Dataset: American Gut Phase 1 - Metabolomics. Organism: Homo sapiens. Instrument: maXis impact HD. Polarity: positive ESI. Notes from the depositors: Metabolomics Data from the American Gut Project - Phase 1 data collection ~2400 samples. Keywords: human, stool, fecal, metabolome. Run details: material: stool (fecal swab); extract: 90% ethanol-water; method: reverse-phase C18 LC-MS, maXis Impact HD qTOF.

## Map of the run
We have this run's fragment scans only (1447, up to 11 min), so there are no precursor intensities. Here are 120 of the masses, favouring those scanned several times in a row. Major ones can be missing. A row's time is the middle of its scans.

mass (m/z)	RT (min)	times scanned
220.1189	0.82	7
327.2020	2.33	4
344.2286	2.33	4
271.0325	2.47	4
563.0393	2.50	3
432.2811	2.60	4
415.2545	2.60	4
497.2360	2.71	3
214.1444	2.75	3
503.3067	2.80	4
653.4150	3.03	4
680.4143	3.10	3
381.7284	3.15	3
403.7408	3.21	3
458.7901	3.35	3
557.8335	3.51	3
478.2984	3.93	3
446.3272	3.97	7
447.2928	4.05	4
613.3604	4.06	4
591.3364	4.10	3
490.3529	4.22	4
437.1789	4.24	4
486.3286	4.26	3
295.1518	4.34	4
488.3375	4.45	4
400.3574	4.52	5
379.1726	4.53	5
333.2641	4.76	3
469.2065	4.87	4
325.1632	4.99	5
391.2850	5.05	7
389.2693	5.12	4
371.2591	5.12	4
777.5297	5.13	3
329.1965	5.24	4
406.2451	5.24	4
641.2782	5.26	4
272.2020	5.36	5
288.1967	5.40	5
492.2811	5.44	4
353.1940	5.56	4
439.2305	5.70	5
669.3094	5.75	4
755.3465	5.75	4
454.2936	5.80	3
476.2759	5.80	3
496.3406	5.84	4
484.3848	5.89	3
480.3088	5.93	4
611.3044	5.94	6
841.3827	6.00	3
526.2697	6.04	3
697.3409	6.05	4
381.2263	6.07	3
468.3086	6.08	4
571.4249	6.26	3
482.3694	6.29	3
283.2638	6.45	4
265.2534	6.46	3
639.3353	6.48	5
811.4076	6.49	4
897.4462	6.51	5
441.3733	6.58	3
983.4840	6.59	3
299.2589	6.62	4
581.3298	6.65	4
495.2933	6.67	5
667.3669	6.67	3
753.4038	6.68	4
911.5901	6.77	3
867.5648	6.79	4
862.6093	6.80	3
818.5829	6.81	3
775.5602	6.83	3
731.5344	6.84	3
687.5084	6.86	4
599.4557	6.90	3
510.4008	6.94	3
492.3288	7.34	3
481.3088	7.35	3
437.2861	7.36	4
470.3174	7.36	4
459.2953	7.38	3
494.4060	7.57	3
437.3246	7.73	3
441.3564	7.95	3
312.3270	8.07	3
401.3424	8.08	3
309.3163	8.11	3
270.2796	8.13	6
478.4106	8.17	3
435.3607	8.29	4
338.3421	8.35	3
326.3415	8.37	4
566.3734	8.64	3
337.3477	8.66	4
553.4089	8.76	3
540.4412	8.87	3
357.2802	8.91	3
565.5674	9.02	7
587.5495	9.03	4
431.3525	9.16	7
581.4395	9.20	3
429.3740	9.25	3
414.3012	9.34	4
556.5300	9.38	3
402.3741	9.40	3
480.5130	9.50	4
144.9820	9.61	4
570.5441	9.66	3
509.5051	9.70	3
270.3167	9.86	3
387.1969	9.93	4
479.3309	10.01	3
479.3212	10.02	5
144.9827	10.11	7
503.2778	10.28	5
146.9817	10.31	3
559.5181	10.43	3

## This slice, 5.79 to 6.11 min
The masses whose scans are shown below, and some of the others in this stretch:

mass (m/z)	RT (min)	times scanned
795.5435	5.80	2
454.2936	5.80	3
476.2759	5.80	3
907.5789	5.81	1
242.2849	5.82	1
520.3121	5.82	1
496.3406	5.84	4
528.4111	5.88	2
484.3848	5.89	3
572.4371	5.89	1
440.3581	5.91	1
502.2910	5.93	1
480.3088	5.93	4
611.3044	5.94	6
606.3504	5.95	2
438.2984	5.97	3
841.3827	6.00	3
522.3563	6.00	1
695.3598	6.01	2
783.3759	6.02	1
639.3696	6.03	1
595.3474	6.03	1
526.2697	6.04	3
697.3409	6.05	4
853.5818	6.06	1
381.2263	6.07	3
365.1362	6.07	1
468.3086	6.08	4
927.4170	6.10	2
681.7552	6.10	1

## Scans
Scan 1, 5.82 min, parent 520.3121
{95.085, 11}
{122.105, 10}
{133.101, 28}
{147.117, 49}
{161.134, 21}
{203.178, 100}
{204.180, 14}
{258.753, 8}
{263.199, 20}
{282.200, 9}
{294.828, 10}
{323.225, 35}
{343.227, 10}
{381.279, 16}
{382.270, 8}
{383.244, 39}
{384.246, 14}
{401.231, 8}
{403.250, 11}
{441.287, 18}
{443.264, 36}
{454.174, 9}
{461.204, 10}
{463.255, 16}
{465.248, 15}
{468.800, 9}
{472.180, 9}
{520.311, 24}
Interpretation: Ion formula probably C25H46NO10+.
Assigned peaks:
95.085: C7H11+
133.101: C10H13+
147.117: C11H15+
203.178: C15H23+
263.199: C17H27O2+
323.225: C22H29NO+•
343.227: C22H31O3+
401.231: C24H33O5+
443.264: C23H39O8+
520.311: C25H46NO10+ (precursor)

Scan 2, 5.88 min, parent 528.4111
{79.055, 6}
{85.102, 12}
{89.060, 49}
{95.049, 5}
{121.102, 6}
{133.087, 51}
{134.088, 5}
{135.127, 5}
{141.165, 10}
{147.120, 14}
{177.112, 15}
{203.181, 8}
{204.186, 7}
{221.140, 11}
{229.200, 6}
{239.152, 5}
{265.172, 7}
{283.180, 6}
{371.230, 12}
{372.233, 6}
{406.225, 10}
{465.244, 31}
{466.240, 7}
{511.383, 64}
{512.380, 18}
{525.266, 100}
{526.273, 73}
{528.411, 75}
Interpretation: Likely formula C26H54O9 ([M+NH4]+, ion C26H58NO9+).

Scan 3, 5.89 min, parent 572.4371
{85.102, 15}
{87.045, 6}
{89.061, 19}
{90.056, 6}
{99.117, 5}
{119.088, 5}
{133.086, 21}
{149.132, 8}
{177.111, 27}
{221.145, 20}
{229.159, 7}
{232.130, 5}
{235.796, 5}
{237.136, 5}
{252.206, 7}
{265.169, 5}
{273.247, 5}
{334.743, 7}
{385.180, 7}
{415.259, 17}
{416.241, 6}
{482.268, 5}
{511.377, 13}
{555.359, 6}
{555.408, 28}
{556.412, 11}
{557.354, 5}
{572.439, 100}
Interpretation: Ion formula probably C28H62NO10+.

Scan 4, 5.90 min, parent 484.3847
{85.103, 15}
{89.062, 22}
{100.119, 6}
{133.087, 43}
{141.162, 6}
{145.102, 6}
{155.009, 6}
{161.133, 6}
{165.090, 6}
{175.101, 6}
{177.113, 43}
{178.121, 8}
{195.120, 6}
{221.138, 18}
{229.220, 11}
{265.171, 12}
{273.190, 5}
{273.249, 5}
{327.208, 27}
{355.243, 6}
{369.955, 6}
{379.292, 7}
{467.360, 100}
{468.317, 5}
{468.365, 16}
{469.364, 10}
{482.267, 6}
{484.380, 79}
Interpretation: Low-mass fragments fit 161.133 C12H17+, 133.087 C6H13O3+. No formula scored well. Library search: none.

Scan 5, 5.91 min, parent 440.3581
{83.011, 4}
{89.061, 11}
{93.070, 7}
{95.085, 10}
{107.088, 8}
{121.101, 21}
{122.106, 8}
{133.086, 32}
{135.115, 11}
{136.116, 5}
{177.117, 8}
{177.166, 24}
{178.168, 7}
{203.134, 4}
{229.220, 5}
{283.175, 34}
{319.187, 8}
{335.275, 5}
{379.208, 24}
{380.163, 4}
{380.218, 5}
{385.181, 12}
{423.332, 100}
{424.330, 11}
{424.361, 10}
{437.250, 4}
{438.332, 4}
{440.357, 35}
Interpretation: Likely formula C22H46O7 ([M+NH4]+, ion C22H50NO7+). A better scan would help confirm this.
Structure candidates for C22H46O7 [M+NH4]+, most likely first:
37% CCCCCCCCCCOCCOCCOCCOCCOCCOCCO
4% CCCCCCCCC(C)OCCOCCOCCOCCOCCOCCO (in silico)
4% CCCCCC(CCC)COCCOCCOCCOCCOCCOCCO
55% not listed
Assigned peaks:
93.070: C7H9+
95.085: C7H11+
121.101: C9H13+
133.086: C6H13O3+
283.175: C12H27O7+
423.332: C22H47O7+
440.357: C22H50NO7+ (precursor)

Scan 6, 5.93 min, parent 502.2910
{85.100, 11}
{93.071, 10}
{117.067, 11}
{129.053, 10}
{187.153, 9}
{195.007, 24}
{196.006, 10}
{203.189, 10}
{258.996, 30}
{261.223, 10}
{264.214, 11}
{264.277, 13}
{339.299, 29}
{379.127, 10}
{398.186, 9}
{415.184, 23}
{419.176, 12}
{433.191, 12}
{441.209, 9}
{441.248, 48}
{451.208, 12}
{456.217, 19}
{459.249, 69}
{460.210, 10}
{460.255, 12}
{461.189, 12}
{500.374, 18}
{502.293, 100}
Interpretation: The ion is C23H46NNaO7P+. A better scan would help confirm this.

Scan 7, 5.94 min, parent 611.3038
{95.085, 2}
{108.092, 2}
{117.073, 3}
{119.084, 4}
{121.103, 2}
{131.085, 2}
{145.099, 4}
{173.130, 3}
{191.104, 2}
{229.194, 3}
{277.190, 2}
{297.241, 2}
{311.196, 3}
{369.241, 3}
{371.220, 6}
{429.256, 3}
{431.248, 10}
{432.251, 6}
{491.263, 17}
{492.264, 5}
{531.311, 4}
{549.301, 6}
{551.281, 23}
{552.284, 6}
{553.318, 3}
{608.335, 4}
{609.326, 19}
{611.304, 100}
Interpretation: Ion formula probably C29H48NaO12+. A better scan would help confirm this.
Assigned peaks:
95.085: C7H11+
131.085: C10H11+
191.104: C10H16NaO2+
229.194: C17H25+
369.241: C22H34NaO3+
371.220: C21H32NaO4+
431.248: C18H39O11+
549.301: C28H46NaO9+
551.281: C27H44NaO10+
611.304: C29H48NaO12+ (precursor)

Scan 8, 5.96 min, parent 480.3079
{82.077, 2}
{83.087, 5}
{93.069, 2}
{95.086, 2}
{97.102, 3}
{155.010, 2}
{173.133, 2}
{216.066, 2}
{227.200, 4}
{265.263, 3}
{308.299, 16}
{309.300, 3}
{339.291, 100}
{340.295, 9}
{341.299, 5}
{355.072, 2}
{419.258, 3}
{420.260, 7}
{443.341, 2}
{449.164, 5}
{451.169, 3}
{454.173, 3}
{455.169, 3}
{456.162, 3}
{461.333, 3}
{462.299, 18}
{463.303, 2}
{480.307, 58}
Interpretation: lysophosphatidylethanolamine; LPE 18:1; C23H46NO7P; [M+H]+.
Assigned peaks:
227.200: C14H27O2+
339.291: C21H39O3+
462.299: C23H45NO6P+
480.307: C23H47NO7P+ (precursor)

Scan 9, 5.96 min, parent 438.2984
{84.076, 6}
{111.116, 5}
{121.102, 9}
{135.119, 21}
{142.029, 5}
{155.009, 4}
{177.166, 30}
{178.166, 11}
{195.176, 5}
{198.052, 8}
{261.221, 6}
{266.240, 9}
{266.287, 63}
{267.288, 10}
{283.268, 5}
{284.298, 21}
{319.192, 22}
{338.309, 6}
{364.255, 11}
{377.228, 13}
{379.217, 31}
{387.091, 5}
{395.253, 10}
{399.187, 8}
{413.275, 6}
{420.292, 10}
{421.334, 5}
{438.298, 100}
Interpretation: Ion formula probably C21H45NO6P+.

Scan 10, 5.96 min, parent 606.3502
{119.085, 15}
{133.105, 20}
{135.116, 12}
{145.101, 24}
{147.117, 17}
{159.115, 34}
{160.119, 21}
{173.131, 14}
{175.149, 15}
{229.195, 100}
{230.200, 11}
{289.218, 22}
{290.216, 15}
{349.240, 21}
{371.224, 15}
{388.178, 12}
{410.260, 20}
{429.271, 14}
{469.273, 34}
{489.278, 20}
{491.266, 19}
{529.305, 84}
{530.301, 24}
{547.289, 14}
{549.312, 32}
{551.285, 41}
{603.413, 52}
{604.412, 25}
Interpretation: Ion formula probably C29H52NO12+. A better scan would help confirm this.

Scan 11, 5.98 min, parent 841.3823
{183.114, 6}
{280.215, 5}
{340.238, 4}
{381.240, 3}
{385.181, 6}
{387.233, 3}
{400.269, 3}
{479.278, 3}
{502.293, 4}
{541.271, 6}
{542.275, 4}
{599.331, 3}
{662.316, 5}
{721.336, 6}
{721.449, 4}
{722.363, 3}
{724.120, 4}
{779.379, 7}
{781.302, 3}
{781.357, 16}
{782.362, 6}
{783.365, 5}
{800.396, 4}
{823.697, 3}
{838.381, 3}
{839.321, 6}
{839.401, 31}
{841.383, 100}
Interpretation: Ion formula probably C39H62NaO18+. Another ion of the same compound would help confirm this.

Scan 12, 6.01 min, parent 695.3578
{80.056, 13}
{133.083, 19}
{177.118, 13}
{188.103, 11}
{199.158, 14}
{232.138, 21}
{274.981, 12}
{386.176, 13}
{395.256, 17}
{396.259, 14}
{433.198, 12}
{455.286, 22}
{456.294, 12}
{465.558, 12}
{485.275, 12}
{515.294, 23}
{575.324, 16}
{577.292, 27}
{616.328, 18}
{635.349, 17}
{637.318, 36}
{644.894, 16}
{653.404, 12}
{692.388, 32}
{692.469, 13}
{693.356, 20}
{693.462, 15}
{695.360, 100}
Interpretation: Ion formula probably C34H56NaO13+. A better scan would help confirm this.

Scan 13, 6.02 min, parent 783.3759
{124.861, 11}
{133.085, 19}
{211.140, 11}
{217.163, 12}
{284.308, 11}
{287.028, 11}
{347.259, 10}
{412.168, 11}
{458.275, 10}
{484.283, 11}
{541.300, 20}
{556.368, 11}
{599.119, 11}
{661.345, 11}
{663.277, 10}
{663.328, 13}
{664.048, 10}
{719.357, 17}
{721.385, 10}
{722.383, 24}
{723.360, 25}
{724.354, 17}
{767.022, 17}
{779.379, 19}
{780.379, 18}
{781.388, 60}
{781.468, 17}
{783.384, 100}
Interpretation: Losses from the precursor: CH2O2 + H2O to 719.357. No formula scored well. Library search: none.

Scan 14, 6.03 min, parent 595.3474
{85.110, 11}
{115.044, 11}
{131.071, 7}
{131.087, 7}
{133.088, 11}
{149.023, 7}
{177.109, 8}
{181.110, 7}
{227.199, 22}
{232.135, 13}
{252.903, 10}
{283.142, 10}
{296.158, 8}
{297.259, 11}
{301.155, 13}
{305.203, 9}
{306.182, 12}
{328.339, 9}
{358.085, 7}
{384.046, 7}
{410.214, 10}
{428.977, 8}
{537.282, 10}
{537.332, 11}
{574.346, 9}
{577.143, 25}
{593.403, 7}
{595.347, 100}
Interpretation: Low-mass fragments fit 131.071 C6H11O3+. No formula scored well. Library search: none.

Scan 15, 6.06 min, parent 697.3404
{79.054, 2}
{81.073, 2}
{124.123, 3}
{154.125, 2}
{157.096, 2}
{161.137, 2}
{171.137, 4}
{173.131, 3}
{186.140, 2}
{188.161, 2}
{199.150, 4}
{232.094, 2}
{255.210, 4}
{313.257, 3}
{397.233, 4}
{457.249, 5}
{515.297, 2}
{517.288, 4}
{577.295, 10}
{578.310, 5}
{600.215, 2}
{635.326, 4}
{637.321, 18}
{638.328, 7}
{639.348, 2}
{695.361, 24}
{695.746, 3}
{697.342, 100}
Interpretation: Ion formula probably C33H54NaO14+. A better scan would help confirm this.
Assigned peaks:
79.054: C6H7+
171.137: C10H19O2+
255.210: C19H27+
397.233: C23H34NaO4+
517.288: C22H45O13+
577.295: C29H46NaO10+
578.310: C31H46O10+•
697.342: C33H54NaO14+ (precursor)

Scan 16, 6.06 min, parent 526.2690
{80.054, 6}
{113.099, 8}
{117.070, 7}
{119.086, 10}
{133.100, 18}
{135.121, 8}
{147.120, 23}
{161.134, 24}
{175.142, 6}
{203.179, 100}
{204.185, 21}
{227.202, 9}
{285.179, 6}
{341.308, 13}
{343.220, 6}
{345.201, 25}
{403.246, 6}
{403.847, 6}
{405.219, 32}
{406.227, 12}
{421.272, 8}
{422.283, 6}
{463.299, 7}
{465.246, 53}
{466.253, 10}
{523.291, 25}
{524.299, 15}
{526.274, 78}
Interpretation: Low-mass fragments fit 133.100 C10H13+, 117.070 C9H9+. No formula scored well. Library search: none.

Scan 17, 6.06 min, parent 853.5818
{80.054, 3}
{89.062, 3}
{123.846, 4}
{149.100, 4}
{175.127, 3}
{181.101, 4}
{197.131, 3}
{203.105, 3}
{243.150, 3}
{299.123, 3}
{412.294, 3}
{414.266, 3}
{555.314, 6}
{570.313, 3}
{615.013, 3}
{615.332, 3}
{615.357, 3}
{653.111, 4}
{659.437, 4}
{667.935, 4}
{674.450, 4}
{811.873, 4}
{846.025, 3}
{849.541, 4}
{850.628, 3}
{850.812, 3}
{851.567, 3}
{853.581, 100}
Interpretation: Ion formula probably C42H86NaO15+. Another ion of the same compound would help confirm this.

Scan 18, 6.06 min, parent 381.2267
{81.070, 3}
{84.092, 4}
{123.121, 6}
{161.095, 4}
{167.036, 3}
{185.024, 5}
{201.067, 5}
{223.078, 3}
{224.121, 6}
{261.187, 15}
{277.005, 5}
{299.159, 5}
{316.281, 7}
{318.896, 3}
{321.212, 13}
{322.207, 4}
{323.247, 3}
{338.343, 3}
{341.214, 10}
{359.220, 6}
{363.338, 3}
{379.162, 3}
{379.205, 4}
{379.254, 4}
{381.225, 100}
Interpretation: Ion formula probably C19H34NaO6+. A better scan would help confirm this.

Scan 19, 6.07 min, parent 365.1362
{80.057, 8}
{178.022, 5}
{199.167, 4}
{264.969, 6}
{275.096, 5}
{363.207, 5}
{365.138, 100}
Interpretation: Ion formula probably C20H22NaO5+. A better scan would help confirm this.

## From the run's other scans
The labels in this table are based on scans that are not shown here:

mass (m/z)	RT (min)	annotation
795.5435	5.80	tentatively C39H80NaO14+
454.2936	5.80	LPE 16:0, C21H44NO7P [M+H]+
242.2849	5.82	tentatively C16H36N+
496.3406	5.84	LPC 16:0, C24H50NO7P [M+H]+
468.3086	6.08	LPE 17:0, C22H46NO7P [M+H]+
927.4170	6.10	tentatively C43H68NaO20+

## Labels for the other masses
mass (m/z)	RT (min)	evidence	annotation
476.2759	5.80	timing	probably [M+Na]+ of the molecule that gives 454.2936 (LPE 16:0)
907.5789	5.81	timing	probably [2M+H]+ of the molecule that gives 454.2936 (LPE 16:0)
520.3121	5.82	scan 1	tentatively C25H46NO10+
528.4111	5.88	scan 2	probably C26H54O9 [M+NH4]+
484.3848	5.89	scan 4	no label
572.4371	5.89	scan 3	tentatively C28H62NO10+
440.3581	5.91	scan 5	probably C22H46O7 [M+NH4]+
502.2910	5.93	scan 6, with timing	probably [M+Na]+ of the molecule that gives 480.3088 (LPE 18:1)
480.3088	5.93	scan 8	LPE 18:1, C23H46NO7P [M+H]+
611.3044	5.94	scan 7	tentatively C29H48NaO12+
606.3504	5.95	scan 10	tentatively C29H52NO12+
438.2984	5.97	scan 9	tentatively C21H45NO6P+
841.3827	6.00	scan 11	tentatively C39H62NaO18+
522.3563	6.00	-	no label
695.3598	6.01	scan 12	tentatively C34H56NaO13+
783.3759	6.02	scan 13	no label
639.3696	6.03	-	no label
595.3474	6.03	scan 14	no label
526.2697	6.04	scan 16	no label
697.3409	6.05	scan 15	tentatively C33H54NaO14+
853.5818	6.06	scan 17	tentatively C42H86NaO15+
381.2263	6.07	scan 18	tentatively C19H34NaO6+
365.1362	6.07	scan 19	tentatively C20H22NaO5+
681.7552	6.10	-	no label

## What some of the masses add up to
- At 5.80 min, 3 masses probably come from one molecule, LPE 16:0 (C21H44NO7P): 454.2936 [M+H]+, 476.2759 [M+Na]+ and 907.5789 [2M+H]+.
- At 5.93 min, 2 masses probably come from one molecule, LPE 18:1 (C23H46NO7P): 480.3088 [M+H]+ and 502.2910 [M+Na]+.